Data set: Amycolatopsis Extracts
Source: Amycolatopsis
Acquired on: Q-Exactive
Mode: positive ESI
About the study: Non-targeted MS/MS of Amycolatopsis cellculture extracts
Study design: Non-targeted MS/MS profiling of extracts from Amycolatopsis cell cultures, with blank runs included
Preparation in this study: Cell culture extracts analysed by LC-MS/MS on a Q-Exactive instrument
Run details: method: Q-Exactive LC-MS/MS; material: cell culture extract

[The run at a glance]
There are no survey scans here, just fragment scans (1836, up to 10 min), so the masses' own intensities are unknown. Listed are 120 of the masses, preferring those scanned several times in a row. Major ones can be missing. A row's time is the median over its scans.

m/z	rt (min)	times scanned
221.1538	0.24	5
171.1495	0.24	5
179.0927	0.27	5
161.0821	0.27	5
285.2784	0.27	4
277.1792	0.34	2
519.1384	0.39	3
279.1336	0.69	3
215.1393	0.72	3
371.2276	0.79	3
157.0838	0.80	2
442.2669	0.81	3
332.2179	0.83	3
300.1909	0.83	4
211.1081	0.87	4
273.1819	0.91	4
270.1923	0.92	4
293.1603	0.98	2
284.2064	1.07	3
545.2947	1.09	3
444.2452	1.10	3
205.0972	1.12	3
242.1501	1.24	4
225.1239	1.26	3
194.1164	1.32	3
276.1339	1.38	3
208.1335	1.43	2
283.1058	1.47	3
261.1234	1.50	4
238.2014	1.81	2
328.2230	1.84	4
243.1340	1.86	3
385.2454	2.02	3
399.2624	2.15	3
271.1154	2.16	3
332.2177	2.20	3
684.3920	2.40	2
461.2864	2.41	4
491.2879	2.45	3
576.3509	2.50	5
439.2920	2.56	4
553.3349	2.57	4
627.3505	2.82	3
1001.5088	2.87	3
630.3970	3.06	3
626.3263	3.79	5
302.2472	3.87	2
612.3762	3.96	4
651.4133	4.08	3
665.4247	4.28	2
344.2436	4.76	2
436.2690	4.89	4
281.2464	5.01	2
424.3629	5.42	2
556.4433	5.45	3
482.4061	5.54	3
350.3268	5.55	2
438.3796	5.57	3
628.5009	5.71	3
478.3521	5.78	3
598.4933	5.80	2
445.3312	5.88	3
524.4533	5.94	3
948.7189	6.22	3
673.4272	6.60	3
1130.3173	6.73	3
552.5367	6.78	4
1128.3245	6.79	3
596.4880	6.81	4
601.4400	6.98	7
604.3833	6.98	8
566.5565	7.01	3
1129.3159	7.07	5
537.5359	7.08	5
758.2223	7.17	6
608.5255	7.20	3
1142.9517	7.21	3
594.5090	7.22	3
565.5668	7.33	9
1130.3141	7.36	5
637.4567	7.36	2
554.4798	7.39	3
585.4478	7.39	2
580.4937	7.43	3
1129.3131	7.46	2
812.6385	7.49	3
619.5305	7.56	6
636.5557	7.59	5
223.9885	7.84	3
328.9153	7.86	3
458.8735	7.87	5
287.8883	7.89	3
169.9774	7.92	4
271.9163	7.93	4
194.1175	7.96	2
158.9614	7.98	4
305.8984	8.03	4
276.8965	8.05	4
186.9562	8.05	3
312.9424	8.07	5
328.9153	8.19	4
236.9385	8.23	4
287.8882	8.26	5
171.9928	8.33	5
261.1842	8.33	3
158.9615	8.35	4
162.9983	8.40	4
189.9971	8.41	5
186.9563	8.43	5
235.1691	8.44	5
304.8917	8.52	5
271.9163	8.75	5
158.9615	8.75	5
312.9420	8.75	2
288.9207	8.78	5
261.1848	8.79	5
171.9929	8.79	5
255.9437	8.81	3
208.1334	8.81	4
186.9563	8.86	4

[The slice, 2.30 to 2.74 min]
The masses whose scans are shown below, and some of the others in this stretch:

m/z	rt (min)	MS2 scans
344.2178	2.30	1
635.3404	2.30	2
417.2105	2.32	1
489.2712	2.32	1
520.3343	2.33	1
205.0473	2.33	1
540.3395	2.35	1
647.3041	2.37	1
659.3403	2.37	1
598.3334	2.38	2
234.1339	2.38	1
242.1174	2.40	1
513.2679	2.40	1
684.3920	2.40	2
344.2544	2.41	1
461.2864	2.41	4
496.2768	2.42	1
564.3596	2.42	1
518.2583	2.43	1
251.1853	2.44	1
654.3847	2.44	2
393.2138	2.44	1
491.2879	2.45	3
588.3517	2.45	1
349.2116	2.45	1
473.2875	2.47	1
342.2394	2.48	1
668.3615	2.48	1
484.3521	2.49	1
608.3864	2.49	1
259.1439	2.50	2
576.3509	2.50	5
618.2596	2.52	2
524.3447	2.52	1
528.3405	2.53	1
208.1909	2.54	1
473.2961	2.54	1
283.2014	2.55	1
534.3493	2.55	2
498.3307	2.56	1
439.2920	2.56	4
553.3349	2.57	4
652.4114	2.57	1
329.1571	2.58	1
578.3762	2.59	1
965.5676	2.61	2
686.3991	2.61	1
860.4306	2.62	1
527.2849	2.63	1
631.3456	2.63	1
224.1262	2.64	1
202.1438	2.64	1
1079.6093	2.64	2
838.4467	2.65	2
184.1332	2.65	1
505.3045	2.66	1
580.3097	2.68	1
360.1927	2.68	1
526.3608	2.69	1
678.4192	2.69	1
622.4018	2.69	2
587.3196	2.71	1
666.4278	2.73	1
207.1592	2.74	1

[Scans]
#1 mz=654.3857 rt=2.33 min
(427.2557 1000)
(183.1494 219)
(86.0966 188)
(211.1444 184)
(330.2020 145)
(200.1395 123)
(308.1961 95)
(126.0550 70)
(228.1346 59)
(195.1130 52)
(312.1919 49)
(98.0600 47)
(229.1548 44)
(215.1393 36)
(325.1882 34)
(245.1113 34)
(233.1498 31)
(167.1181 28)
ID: [M+H]+ of C30H51N7O9; a weak lead is CCC(C)C(NC(=O)C(N)CC(N)=O)C(=O)N1CCCC1C(=O)N1CCCC1C(=O)NC(CC(C)C)C(=O)NC(C(=O)O)C(C)O or something close to it. Likely class: Polypeptides.
Peak formulas, by exact mass: 427.2557: C20H35N4O6+; 330.2020: C15H28N3O5+; 308.1961: C16H26N3O3+; 229.1548: C11H21N2O3+; 228.1346: C10H18N3O3+; 211.1444: C11H19N2O2+; 200.1395: C9H18N3O2+; 195.1130: C10H15N2O2+; 183.1494: C10H19N2O+; 126.0550: C6H8NO2+; 98.0600: C5H8NO+; 86.0966: C5H12N+

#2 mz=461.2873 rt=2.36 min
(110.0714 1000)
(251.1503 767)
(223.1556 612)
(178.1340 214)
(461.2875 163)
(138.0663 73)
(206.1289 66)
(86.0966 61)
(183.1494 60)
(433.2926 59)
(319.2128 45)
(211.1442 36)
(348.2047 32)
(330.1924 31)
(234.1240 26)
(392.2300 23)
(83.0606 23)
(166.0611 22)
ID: Ranked ion formulas (unconfirmed): C23H37N6O4+, score 0.13. Small ions: 138.0663 C6H8N3O+, 110.0714 C5H8N3+, 86.0966 C5H12N+.

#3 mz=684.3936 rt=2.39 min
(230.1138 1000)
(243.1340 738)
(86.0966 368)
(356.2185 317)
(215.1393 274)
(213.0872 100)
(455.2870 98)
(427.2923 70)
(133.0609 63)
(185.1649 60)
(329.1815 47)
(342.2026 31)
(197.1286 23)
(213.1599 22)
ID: Likely formula C31H53N7O10 ([M+H]+, ion C31H54N7O10+). Likely class: Carboxylic acids and derivatives.
Peak formulas, by exact mass: 243.1340: C11H19N2O4+; 230.1138: C9H16N3O4+; 215.1393: C10H19N2O3+; 213.0872: C9H13N2O4+; 185.1649: C10H21N2O+; 133.0609: C4H9N2O3+; 86.0966: C5H12N+

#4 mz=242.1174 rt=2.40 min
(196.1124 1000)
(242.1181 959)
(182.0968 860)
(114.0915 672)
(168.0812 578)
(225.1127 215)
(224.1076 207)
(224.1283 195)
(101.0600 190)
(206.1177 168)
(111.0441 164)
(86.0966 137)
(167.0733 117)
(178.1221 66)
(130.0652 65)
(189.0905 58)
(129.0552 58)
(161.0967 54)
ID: Ion formula C15H16NO2+; adduct and structure open.
Peak formulas, by exact mass: 242.1181: C15H16NO2+ precursor; 224.1076: C15H14NO+ loss of H2O; 196.1124: C14H14N+ loss of CH2O2; 189.0905: C12H13O2+ loss of C3H3N; 182.0968: C13H12N+ loss of C2H4O2; 168.0812: C12H10N+ loss of C3H6O2; 167.0733: C12H9N+•; 161.0967: C11H13O+ loss of C4H3NO; 130.0652: C9H8N+ loss of C6H8O2; 111.0441: C6H7O2+ loss of C9H9N; 101.0600: C5H9O2+ loss of C10H7N

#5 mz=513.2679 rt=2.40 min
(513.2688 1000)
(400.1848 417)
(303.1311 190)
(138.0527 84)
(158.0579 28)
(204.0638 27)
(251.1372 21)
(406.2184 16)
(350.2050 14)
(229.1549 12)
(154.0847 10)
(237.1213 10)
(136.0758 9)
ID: Likely formula C25H38N4O6 ([M+Na]+, ion C25H38N4NaO6+). Likely class: Carboxylic acids and derivatives.
Ranked candidates for C25H38N4O6 [M+Na]+: 0.20 tyrosyl-l-valyl-l-prolyl-l-leucine, CC(C)CC(NC(=O)C1CCCN1C(=O)C(NC(=O)C(N)Cc1ccc(O)cc1)C(C)C)C(=O)O; 0.03 CCC(C)C(NC(=O)C1CCCN1C(=O)C(NC(=O)C(N)Cc1ccc(O)cc1)C(C)C)C(=O)O (in silico); 0.77 other
Peak formulas, by exact mass: 513.2688: C25H38N4NaO6+ precursor; 400.1848: C19H27N3NaO5+ loss of C6H11NO; 251.1372: C11H20N2NaO3+; 204.0638: C9H11NNaO3+; 158.0579: C8H9NNaO+; 138.0527: C5H9NNaO2+

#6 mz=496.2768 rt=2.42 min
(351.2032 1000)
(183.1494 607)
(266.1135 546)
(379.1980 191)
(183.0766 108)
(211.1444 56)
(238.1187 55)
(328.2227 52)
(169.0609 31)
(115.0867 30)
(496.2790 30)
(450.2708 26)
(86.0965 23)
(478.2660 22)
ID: Likely formula C23H37N5O7 ([M+H]+, ion C23H38N5O7+). Likely class: Polypeptides.
Ranked candidates for C23H37N5O7 [M+H]+: 0.15 CCC(C)C(NC(=O)C1CCCN1C(=O)CNC(=O)C1CCC(=O)N1)C(=O)NC(C(=O)O)C(C)C (in silico); 0.04 CC(C)CC(NC(=O)C1CCCN1C(=O)CNC(=O)C1CCC(=O)N1)C(=O)NC(C(=O)O)C(C)C (in silico); 0.81 other
Peak formulas, by exact mass: 496.2790: C23H38N5O7+ precursor; 379.1980: C18H27N4O5+ loss of C5H11NO2; 351.2032: C17H27N4O4+ loss of C6H11NO3; 328.2227: C16H30N3O4+ loss of C7H8N2O3; 266.1135: C12H16N3O4+; 238.1187: C11H16N3O3+; 211.1444: C11H19N2O2+; 183.1494: C10H19N2O+; 183.0766: C8H11N2O3+

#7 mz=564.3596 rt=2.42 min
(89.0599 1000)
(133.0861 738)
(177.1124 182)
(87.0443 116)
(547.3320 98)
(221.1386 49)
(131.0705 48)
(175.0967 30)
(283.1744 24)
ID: Level 2: dodecaethylene glycol | C24H50O13 | [M+NH4]+ | O(CCOCCO)CCOCCOCCOCCOCCOCCOCCOCCOCCOCCO. Belongs to Organic oxygen compounds > Organooxygen compounds.
Peak formulas, by exact mass: 547.3320: C24H51O13+ loss of NH3; 221.1386: C10H21O5+ from *CCOCCOCCOCCOCCO; 177.1124: C8H17O4+ from *CCOCCOCCOCCO; 175.0967: C8H15O4+; 133.0861: C6H13O3+ from *CCOCCOCCO; 131.0705: C6H11O3+; 89.0599: C4H9O2+ from *CCOCCO; 87.0443: C4H7O2+

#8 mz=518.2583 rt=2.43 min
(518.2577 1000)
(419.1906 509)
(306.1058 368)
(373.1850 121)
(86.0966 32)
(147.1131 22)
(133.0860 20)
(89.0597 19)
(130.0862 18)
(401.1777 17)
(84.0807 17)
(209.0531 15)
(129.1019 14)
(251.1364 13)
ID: Appears at about the same time as scan 6, and together they fit one molecule, C23H37N5O7, as [M+H]+ there and [M+Na]+ here. So this ion is probably C23H37N5NaO7+.
Ranked candidates for C23H37N5O7 [M+Na]+: 0.15 CCC(C)C(NC(=O)C1CCCN1C(=O)CNC(=O)C1CCC(=O)N1)C(=O)NC(C(=O)O)C(C)C (in silico); 0.07 CC(C)CC(NC(=O)C1CCCN1C(=O)CNC(=O)C1CCC(=O)N1)C(=O)NC(C(=O)O)C(C)C (in silico); 0.78 other
Peak formulas, by exact mass: 518.2577: C23H37N5NaO7+ precursor; 419.1906: C18H28N4NaO6+ loss of C5H9NO; 373.1850: C17H26N4NaO4+ loss of C6H11NO3; 147.1131: C6H15N2O2+; 133.0860: C6H13O3+; 86.0966: C5H12N+

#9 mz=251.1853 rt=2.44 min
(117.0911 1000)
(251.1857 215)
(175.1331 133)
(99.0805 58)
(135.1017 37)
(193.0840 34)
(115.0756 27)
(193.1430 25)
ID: Likely formula C12H26O5 ([M+H]+, ion C12H27O5+). Likely class: Organooxygen compounds.
Ranked candidates for C12H26O5 [M+H]+: 0.29 CC(O)COCC(C)OC(C)COCC(C)O; 0.18 Tetrapropylene glycol, CC(O)COC(C)COC(C)COC(C)CO; 0.17 CC(O)COC(C)COCC(C)OCC(C)O; 0.09 1-[2-[2-(2-hydroxypropoxy)propoxy]propoxy]propan-2-ol, CC(O)COCC(C)OCC(C)OCC(C)O; 0.09 3-[3-[3-(3-hydroxypropoxy)propoxy]propoxy]propan-1-ol, OCCCOCCCOCCCOCCCO; 0.18 other
Peak formulas, by exact mass: 251.1857: C12H27O5+ precursor; 175.1331: C9H19O3+ loss of C3H8O2; 117.0911: C6H13O2+ loss of C6H14O3; 99.0805: C6H11O+

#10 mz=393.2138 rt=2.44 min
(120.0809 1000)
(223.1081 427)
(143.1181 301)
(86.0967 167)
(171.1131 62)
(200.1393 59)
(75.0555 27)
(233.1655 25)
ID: Likely formula C19H28N4O5 ([M+H]+, ion C19H29N4O5+). Likely class: Polypeptides.
Peak formulas, by exact mass: 223.1081: C11H15N2O3+ loss of C8H14N2O2; 200.1393: C9H18N3O2+ loss of C10H11NO3; 171.1131: C8H15N2O2+; 143.1181: C7H15N2O+; 120.0809: C8H10N+; 86.0967: C5H12N+

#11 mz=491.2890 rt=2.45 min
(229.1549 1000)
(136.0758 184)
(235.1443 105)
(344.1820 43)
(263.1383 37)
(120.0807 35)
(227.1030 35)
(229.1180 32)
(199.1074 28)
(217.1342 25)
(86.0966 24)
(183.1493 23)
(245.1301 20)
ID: Elutes with scan 5, and together they fit one molecule, C25H38N4O6, as [M+Na]+ there and [M+H]+ here. So this ion is probably C25H39N4O6+.
Ranked candidates for C25H38N4O6 [M+H]+: 0.46 tyrosyl-l-valyl-l-prolyl-l-leucine, CC(C)CC(NC(=O)C1CCCN1C(=O)C(NC(=O)C(N)Cc1ccc(O)cc1)C(C)C)C(=O)O; 0.09 CCC(C)C(NC(=O)C1CCCN1C(=O)C(NC(=O)C(N)Cc1ccc(O)cc1)C(C)C)C(=O)O (in silico); 0.45 other
Peak formulas, by exact mass: 344.1820: C15H26N3O6+ loss of C10H13N; 235.1443: C13H19N2O2+; 229.1549: C11H21N2O3+; 136.0758: C8H10NO+

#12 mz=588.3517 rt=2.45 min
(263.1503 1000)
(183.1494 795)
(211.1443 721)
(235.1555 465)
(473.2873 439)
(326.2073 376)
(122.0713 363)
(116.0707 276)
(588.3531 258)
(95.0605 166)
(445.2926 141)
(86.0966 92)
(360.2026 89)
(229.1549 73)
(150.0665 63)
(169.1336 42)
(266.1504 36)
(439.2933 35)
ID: Likely formula C29H45N7O6 ([M+H]+, ion C29H46N7O6+).
Peak formulas, by exact mass: 588.3531: C29H46N7O6+ precursor; 473.2873: C24H37N6O4+ loss of C5H9NO2; 445.2926: C23H37N6O3+ loss of C6H9NO3; 360.2026: C18H26N5O3+; 326.2073: C16H28N3O4+; 235.1555: C12H19N4O+; 229.1549: C11H21N2O3+; 211.1443: C11H19N2O2+; 183.1494: C10H19N2O+; 169.1336: C9H17N2O+; 150.0665: C7H8N3O+; 122.0713: C6H8N3+; 116.0707: C5H10NO2+; 95.0605: C5H7N2+; 86.0966: C5H12N+

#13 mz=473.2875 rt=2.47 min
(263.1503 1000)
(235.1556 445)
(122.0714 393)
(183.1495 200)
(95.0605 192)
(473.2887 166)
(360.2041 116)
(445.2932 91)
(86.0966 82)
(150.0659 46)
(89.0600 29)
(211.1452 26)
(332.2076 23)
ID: Ranked ion formulas (unconfirmed): C24H37N6O4+, score 0.15. Small ions: 122.0714 C6H8N3+, 95.0605 C5H7N2+, 86.0966 C5H12N+.

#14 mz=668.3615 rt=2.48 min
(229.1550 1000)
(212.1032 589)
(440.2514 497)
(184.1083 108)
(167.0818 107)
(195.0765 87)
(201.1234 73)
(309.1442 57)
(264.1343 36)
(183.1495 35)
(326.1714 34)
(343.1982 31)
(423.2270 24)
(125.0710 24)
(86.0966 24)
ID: Likely formula C30H49N7O10 ([M+H]+, ion C30H50N7O10+). Likely class: Peptidomimetics.
Peak formulas, by exact mass: 309.1442: C15H21N2O5+; 229.1550: C11H21N2O3+; 212.1032: C9H14N3O3+; 201.1234: C9H17N2O3+; 195.0765: C9H11N2O3+; 184.1083: C8H14N3O2+; 167.0818: C8H11N2O2+

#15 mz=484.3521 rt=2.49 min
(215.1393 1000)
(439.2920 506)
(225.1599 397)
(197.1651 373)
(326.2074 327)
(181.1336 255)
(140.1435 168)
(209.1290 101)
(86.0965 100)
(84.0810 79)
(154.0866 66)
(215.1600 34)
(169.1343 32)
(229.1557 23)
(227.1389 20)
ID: Small ions: 154.0866 C8H12NO2+, 140.1435 C9H18N+, 86.0965 C5H12N+, 84.0810 C5H10N+.

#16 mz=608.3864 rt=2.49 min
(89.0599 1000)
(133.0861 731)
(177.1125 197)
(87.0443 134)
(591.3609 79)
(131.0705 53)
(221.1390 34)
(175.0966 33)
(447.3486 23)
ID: [M+NH4]+ of C26H54O14. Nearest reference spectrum HO-PEG13-OH, OCCOCCOCCOCCOCCOCCOCCOCCOCCOCCOCCOCCOCCO; the fit is partial, so an isomer is as likely.
Peak formulas, by exact mass: 221.1390: C10H21O5+; 177.1125: C8H17O4+; 133.0861: C6H13O3+; 89.0599: C4H9O2+; 87.0443: C4H7O2+

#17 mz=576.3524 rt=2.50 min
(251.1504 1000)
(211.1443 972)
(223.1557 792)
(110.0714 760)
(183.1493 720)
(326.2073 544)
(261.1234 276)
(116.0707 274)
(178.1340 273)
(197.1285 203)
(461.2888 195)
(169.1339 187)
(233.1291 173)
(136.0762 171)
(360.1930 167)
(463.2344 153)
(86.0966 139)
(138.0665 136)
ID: Likely formula C28H45N7O6 ([M+H]+, ion C28H46N7O6+). Likely class: Polypeptides.
Peak formulas, by exact mass: 360.1930: C19H26N3O4+; 326.2073: C16H28N3O4+; 261.1234: C14H17N2O3+; 251.1504: C12H19N4O2+; 233.1291: C13H17N2O2+; 223.1557: C11H19N4O+; 211.1443: C11H19N2O2+; 197.1285: C10H17N2O2+; 183.1493: C10H19N2O+; 178.1340: C10H16N3+; 169.1339: C9H17N2O+; 138.0665: C6H8N3O+; 136.0762: C8H10NO+; 116.0707: C5H10NO2+; 110.0714: C5H8N3+; 86.0966: C5H12N+

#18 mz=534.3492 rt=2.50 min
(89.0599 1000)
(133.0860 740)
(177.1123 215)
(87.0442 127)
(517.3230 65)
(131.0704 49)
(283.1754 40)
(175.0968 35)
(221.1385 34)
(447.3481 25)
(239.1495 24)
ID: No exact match. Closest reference: undecaethylene glycol, OCCOCCOCCOCCOCCOCCOCCOCCOCCOCCOCCO ([M+NH4]+ 520.3328), shifted by +14.0157 (+CH2). That gives C23H48O12 ([M+NH4]+). Likely change: one more CH2 (methylated form or homolog). The link is tentative.
Peak formulas, by exact mass: 517.3230: C23H49O12+ loss of NH3; 221.1385: C10H21O5+; 177.1123: C8H17O4+; 175.0968: C8H15O4+; 133.0860: C6H13O3+; 131.0704: C6H11O3+; 89.0599: C4H9O2+; 87.0442: C4H7O2+

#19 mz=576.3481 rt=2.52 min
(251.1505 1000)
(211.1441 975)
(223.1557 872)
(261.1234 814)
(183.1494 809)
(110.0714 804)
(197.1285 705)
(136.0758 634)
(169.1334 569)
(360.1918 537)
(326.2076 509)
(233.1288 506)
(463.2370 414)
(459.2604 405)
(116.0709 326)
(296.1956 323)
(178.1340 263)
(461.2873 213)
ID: Likely formula C28H45N7O6 ([M+H]+, ion C28H46N7O6+). Likely class: Polypeptides. A better scan would help confirm this.
Peak formulas, by exact mass: 461.2873: C23H37N6O4+ loss of C5H9NO2; 459.2604: C24H35N4O5+ loss of C4H11N3O; 360.1918: C19H26N3O4+; 261.1234: C14H17N2O3+; 251.1505: C12H19N4O2+; 233.1288: C13H17N2O2+; 223.1557: C11H19N4O+; 211.1441: C11H19N2O2+; 197.1285: C10H17N2O2+; 183.1494: C10H19N2O+; 178.1340: C10H16N3+; 169.1334: C9H17N2O+; 136.0758: C8H10NO+; 116.0709: C5H10NO2+; 110.0714: C5H8N3+

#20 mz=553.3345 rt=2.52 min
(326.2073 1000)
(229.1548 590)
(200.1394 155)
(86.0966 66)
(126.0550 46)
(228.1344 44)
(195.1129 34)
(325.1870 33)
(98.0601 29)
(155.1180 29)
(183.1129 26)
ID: [M+H]+ of C26H44N6O7; a weak lead is CCC(C)C(NC(=O)C(N)CC(N)=O)C(=O)N1CCCC1C(=O)N1CCCC1C(=O)NC(CC(C)C)C(=O)O or something close to it.
Peak formulas, by exact mass: 326.2073: C16H28N3O4+; 229.1548: C11H21N2O3+; 228.1344: C10H18N3O3+; 200.1394: C9H18N3O2+; 126.0550: C6H8NO2+; 86.0966: C5H12N+

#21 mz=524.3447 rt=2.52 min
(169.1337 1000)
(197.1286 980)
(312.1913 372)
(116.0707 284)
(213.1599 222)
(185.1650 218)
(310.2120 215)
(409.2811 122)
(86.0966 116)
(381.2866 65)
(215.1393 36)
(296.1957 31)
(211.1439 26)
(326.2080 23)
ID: [M+H]+ of C26H45N5O6; a weak lead is CC(C)CC(NC(=O)C(N)C(C)C)C(=O)N1CCCC1C(=O)NC(C(=O)N1CCCC1C(=O)O)C(C)C or something close to it. Likely class: Polypeptides.
Peak formulas, by exact mass: 409.2811: C21H37N4O4+ loss of C5H9NO2; 381.2866: C20H37N4O3+ loss of C6H9NO3; 312.1913: C15H26N3O4+; 310.2120: C16H28N3O3+; 213.1599: C11H21N2O2+; 197.1286: C10H17N2O2+; 185.1650: C10H21N2O+; 169.1337: C9H17N2O+; 116.0707: C5H10NO2+; 86.0966: C5H12N+

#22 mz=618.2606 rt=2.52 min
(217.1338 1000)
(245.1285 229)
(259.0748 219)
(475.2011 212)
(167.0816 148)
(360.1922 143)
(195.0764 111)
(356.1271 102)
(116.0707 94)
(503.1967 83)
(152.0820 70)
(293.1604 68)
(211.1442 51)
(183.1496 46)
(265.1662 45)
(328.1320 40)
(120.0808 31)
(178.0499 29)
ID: Likely formula C29H39N5O8S ([M+H]+, ion C29H40N5O8S+). Likely class: Polypeptides.
Ranked candidates for C29H39N5O8S [M+H]+: 0.12 CS(=O)CCC(NC(=O)C1CCC(=O)N1)C(=O)N1CCCC1C(=O)NC(Cc1ccccc1)C(=O)N1CCCC1C(=O)O (in silico); 0.88 other
Peak formulas, by exact mass: 503.1967: C24H31N4O6S+ loss of C5H9NO2; 475.2011: C23H31N4O5S+ loss of C6H9NO3; 356.1271: C15H22N3O5S+; 265.1662: C13H21N4O2+; 245.1285: C14H17N2O2+; 217.1338: C13H17N2O+; 211.1442: C11H19N2O2+; 195.0764: C9H11N2O3+; 183.1496: C10H19N2O+; 167.0816: C8H11N2O2+; 152.0820: C7H10N3O+; 116.0707: C5H10NO2+

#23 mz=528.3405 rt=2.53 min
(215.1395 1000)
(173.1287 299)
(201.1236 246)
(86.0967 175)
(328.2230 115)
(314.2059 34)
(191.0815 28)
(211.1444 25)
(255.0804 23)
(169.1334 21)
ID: Likely formula C25H45N5O7 ([M+H]+, ion C25H46N5O7+). Likely class: Polypeptides.
Peak formulas, by exact mass: 328.2230: C16H30N3O4+; 215.1395: C10H19N2O3+; 201.1236: C9H17N2O3+; 173.1287: C8H17N2O2+; 86.0967: C5H12N+

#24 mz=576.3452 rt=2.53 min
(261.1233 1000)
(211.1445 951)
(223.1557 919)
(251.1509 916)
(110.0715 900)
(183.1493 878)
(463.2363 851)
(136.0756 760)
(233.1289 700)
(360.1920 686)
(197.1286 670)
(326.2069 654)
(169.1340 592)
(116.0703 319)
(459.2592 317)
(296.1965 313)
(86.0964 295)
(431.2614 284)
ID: Small ions: 169.1340 C9H17N2O+, 136.0756 C8H10NO+, 116.0703 C5H10NO2+, 86.0964 C5H12N+.

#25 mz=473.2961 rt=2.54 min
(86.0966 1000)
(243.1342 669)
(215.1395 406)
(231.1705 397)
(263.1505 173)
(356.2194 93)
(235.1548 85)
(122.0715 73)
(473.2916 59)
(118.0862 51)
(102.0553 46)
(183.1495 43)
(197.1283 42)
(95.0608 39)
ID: Likely formula C22H40N4O7 ([M+H]+, ion C22H41N4O7+).
Peak formulas, by exact mass: 473.2916: C22H41N4O7+ precursor; 263.1505: C15H21NO3+•; 243.1342: C11H19N2O4+; 231.1705: C11H23N2O3+; 215.1395: C10H19N2O3+; 197.1283: C10H17N2O2+; 183.1495: C10H19N2O+; 122.0715: C6H8N3+; 118.0862: C5H12NO2+; 102.0553: C4H8NO2+; 86.0966: C5H12N+

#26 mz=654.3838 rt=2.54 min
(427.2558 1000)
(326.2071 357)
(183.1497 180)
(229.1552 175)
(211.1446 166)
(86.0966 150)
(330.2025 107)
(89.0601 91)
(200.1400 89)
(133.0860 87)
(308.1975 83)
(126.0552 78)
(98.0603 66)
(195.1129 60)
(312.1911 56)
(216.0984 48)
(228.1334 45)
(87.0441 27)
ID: [M+H]+ of C30H51N7O9; a weak lead is CCC(C)C(NC(=O)C(N)CC(N)=O)C(=O)N1CCCC1C(=O)N1CCCC1C(=O)NC(CC(C)C)C(=O)NC(C(=O)O)C(C)O or something close to it. Likely class: Polypeptides.
Ranked candidates for C30H51N7O9 [M+H]+: 0.17 CCC(C)C(NC(=O)C(N)CC(N)=O)C(=O)N1CCCC1C(=O)N1CCCC1C(=O)NC(CC(C)C)C(=O)NC(C(=O)O)C(C)O; 0.06 CC(C)CC(NC(=O)C1CCCN1C(=O)C1CCCN1C(=O)C(CC(C)C)NC(=O)C(N)CC(N)=O)C(=O)NC(C(=O)O)C(C)O; 0.77 other
Peak formulas, by exact mass: 427.2558: C20H35N4O6+; 326.2071: C16H28N3O4+; 312.1911: C15H26N3O4+; 308.1975: C16H26N3O3+; 229.1552: C11H21N2O3+; 211.1446: C11H19N2O2+; 200.1400: C9H18N3O2+; 195.1129: C10H15N2O2+; 183.1497: C10H19N2O+; 133.0860: C6H13O3+; 126.0552: C6H8NO2+; 98.0603: C5H8NO+; 89.0601: C4H9O2+; 86.0966: C5H12N+

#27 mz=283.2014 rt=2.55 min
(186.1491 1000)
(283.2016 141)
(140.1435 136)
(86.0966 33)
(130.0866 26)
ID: Best ion formula, uncertain: C15H27N2O3+. Likely class: Carboxylic acids and derivatives.
Peak formulas, by exact mass: 283.2016: C15H27N2O3+ precursor; 186.1491: C10H20NO2+ loss of C5H7NO; 140.1435: C9H18N+ loss of C6H9NO3

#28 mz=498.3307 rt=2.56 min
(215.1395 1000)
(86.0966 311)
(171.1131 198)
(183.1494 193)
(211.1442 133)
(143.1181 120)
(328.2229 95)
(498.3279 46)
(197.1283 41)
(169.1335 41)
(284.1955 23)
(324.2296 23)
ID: Likely formula C24H43N5O6 ([M+H]+, ion C24H44N5O6+).
Peak formulas, by exact mass: 498.3279: C24H44N5O6+ precursor; 328.2229: C16H30N3O4+ loss of C8H14N2O2; 215.1395: C10H19N2O3+; 211.1442: C11H19N2O2+; 197.1283: C10H17N2O2+; 183.1494: C10H19N2O+; 171.1131: C8H15N2O2+; 169.1335: C9H17N2O+; 143.1181: C7H15N2O+; 86.0966: C5H12N+

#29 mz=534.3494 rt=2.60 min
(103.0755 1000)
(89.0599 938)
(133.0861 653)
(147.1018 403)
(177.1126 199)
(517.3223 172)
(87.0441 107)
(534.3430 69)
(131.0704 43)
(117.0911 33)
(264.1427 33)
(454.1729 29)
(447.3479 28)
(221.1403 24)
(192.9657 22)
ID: [M+NH4]+ of C23H48O12, probably COCCOCCOCCOCCOCCOCCOCCOCCOCCOCCOCCO.
Ranked candidates for C23H48O12 [M+NH4]+: 0.77 COCCOCCOCCOCCOCCOCCOCCOCCOCCOCCOCCO; 0.23 other
Peak formulas, by exact mass: 534.3430: C23H52NO12+ precursor; 517.3223: C23H49O12+ loss of NH3; 177.1126: C8H17O4+; 147.1018: C7H15O3+ from *CCOCCOCCOC; 133.0861: C6H13O3+; 131.0704: C6H11O3+; 103.0755: C5H11O2+ from *CCOCCOC; 89.0599: C4H9O2+; 87.0441: C4H7O2+

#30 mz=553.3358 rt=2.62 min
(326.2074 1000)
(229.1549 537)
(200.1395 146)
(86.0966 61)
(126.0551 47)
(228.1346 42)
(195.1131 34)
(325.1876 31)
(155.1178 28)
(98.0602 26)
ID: [M+H]+ of C26H44N6O7; a weak lead is CCC(C)C(NC(=O)C(N)CC(N)=O)C(=O)N1CCCC1C(=O)N1CCCC1C(=O)NC(CC(C)C)C(=O)O or something close to it. Likely class: Polypeptides. A better scan would help confirm this.
Peak formulas, by exact mass: 326.2074: C16H28N3O4+; 229.1549: C11H21N2O3+; 228.1346: C10H18N3O3+; 200.1395: C9H18N3O2+; 126.0551: C6H8NO2+; 86.0966: C5H12N+

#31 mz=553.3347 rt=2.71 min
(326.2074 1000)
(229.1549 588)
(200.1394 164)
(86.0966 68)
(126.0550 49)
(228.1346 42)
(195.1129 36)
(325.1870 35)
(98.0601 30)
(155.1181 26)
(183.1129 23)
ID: [M+H]+ of C26H44N6O7; a weak lead is CCC(C)C(NC(=O)C(N)CC(N)=O)C(=O)N1CCCC1C(=O)N1CCCC1C(=O)NC(CC(C)C)C(=O)O or something close to it. Likely class: Polypeptides.
Peak formulas, by exact mass: 326.2074: C16H28N3O4+; 229.1549: C11H21N2O3+; 228.1346: C10H18N3O3+; 200.1394: C9H18N3O2+; 126.0550: C6H8NO2+; 86.0966: C5H12N+

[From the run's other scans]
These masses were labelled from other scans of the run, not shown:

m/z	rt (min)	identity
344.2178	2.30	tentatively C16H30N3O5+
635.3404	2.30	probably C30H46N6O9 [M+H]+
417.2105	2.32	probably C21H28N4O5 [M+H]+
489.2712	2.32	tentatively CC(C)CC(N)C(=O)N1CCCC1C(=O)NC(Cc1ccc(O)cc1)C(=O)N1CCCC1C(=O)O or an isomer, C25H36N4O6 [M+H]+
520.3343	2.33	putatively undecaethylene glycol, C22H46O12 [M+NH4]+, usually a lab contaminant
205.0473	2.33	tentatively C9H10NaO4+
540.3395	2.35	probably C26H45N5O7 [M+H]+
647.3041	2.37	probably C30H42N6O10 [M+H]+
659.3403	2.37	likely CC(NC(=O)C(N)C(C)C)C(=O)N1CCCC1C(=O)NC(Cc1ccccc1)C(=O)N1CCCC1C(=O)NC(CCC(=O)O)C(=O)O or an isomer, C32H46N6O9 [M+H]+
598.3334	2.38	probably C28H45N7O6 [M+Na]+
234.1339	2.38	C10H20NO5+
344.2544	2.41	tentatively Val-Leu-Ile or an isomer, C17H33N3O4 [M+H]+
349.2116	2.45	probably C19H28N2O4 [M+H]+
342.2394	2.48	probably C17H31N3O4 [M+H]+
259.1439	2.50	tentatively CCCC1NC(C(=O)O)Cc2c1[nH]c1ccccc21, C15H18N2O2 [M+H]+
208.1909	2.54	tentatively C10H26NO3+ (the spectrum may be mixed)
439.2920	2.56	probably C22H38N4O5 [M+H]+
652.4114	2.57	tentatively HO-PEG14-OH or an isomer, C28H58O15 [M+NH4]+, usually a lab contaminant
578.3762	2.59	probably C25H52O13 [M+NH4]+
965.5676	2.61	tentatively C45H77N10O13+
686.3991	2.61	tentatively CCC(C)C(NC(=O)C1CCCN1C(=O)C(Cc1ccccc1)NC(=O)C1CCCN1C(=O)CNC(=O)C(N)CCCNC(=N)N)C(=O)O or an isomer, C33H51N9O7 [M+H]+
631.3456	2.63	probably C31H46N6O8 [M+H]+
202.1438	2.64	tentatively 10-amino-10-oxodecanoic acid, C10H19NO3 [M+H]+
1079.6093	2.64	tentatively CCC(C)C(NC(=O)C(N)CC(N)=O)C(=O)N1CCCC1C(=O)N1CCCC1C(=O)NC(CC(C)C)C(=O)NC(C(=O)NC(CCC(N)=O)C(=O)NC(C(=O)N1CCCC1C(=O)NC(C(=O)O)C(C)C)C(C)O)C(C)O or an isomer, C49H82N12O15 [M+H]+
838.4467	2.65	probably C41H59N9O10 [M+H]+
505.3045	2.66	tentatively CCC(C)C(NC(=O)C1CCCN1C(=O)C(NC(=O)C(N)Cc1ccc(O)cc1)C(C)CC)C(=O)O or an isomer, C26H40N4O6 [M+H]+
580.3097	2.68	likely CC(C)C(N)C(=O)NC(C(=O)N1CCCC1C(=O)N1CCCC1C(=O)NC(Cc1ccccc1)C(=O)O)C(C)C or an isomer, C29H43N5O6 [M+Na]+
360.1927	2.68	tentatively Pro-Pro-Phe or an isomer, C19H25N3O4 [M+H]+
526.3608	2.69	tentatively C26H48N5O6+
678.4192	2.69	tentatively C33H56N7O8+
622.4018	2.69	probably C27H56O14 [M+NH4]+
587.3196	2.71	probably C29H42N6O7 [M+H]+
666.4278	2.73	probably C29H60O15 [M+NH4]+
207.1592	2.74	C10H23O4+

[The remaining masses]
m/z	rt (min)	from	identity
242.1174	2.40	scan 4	C15H16NO2+
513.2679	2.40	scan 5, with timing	probably [M+Na]+ of the molecule that gives 491.2879 (C25H38N4O6)
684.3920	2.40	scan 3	probably C31H53N7O10 [M+H]+
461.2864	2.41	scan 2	not assigned
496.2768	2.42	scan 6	probably C23H37N5O7 [M+H]+
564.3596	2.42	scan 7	putatively dodecaethylene glycol, C24H50O13 [M+NH4]+, usually a lab contaminant
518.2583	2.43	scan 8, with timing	probably [M+Na]+ of the molecule that gives 496.2768 (C23H37N5O7)
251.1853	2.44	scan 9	probably C12H26O5 [M+H]+
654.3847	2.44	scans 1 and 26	tentatively CCC(C)C(NC(=O)C(N)CC(N)=O)C(=O)N1CCCC1C(=O)N1CCCC1C(=O)NC(CC(C)C)C(=O)NC(C(=O)O)C(C)O or an isomer, C30H51N7O9 [M+H]+
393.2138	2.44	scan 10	probably C19H28N4O5 [M+H]+
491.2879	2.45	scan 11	probably C25H38N4O6 [M+H]+
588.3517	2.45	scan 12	probably C29H45N7O6 [M+H]+
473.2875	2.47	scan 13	not assigned
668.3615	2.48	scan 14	probably C30H49N7O10 [M+H]+
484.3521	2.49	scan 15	not assigned
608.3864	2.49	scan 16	tentatively HO-PEG13-OH or an isomer, C26H54O14 [M+NH4]+, usually a lab contaminant
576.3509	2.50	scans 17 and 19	probably C28H45N7O6 [M+H]+
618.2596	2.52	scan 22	probably C29H39N5O8S [M+H]+
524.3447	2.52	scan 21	tentatively CC(C)CC(NC(=O)C(N)C(C)C)C(=O)N1CCCC1C(=O)NC(C(=O)N1CCCC1C(=O)O)C(C)C or an isomer, C26H45N5O6 [M+H]+
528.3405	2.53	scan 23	probably C25H45N5O7 [M+H]+
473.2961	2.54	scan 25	probably C22H40N4O7 [M+H]+
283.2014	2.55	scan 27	tentatively C15H27N2O3+
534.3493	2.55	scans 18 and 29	likely COCCOCCOCCOCCOCCOCCOCCOCCOCCOCCOCCO, C23H48O12 [M+NH4]+, usually a lab contaminant
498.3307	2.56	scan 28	probably C24H43N5O6 [M+H]+
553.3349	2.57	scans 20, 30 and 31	tentatively CCC(C)C(NC(=O)C(N)CC(N)=O)C(=O)N1CCCC1C(=O)N1CCCC1C(=O)NC(CC(C)C)C(=O)O or an isomer, C26H44N6O7 [M+H]+
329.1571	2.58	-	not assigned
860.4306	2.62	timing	probably [M+Na]+ of the molecule that gives 838.4467 (C41H59N9O10)
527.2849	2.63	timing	probably [M+Na]+ of the molecule that gives 505.3045 (C26H40N4O6)
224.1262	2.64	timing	probably [M+Na]+ of the molecule that gives 202.1438 (tentatively 10-amino-10-oxodecanoic acid)
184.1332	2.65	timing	probably [M+H-H2O]+ of the molecule that gives 202.1438 (tentatively 10-amino-10-oxodecanoic acid)

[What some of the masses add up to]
- At 2.42 min, 2 masses probably come from one molecule, C23H37N5O7: 496.2768 [M+H]+ and 518.2583 [M+Na]+.
- At 2.45 min, 2 masses probably come from one molecule, C25H38N4O6: 491.2879 [M+H]+ and 513.2679 [M+Na]+.
- At 2.64 min, 3 masses probably come from one molecule, tentatively 10-amino-10-oxodecanoic acid (C10H19NO3): 202.1438 [M+H]+, 224.1262 [M+Na]+ and 184.1332 [M+H-H2O]+.
- At 2.65 min, 2 masses probably come from one molecule, C41H59N9O10: 838.4467 [M+H]+ and 860.4306 [M+Na]+.
- At 2.66 min, 2 masses probably come from one molecule, tentatively CCC(C)C(NC(=O)C1CCCN1C(=O)C(NC(=O)C(N)Cc1ccc(O)cc1)C(C)CC)C(=O)O or an isomer (C26H40N4O6): 505.3045 [M+H]+ and 527.2849 [M+Na]+.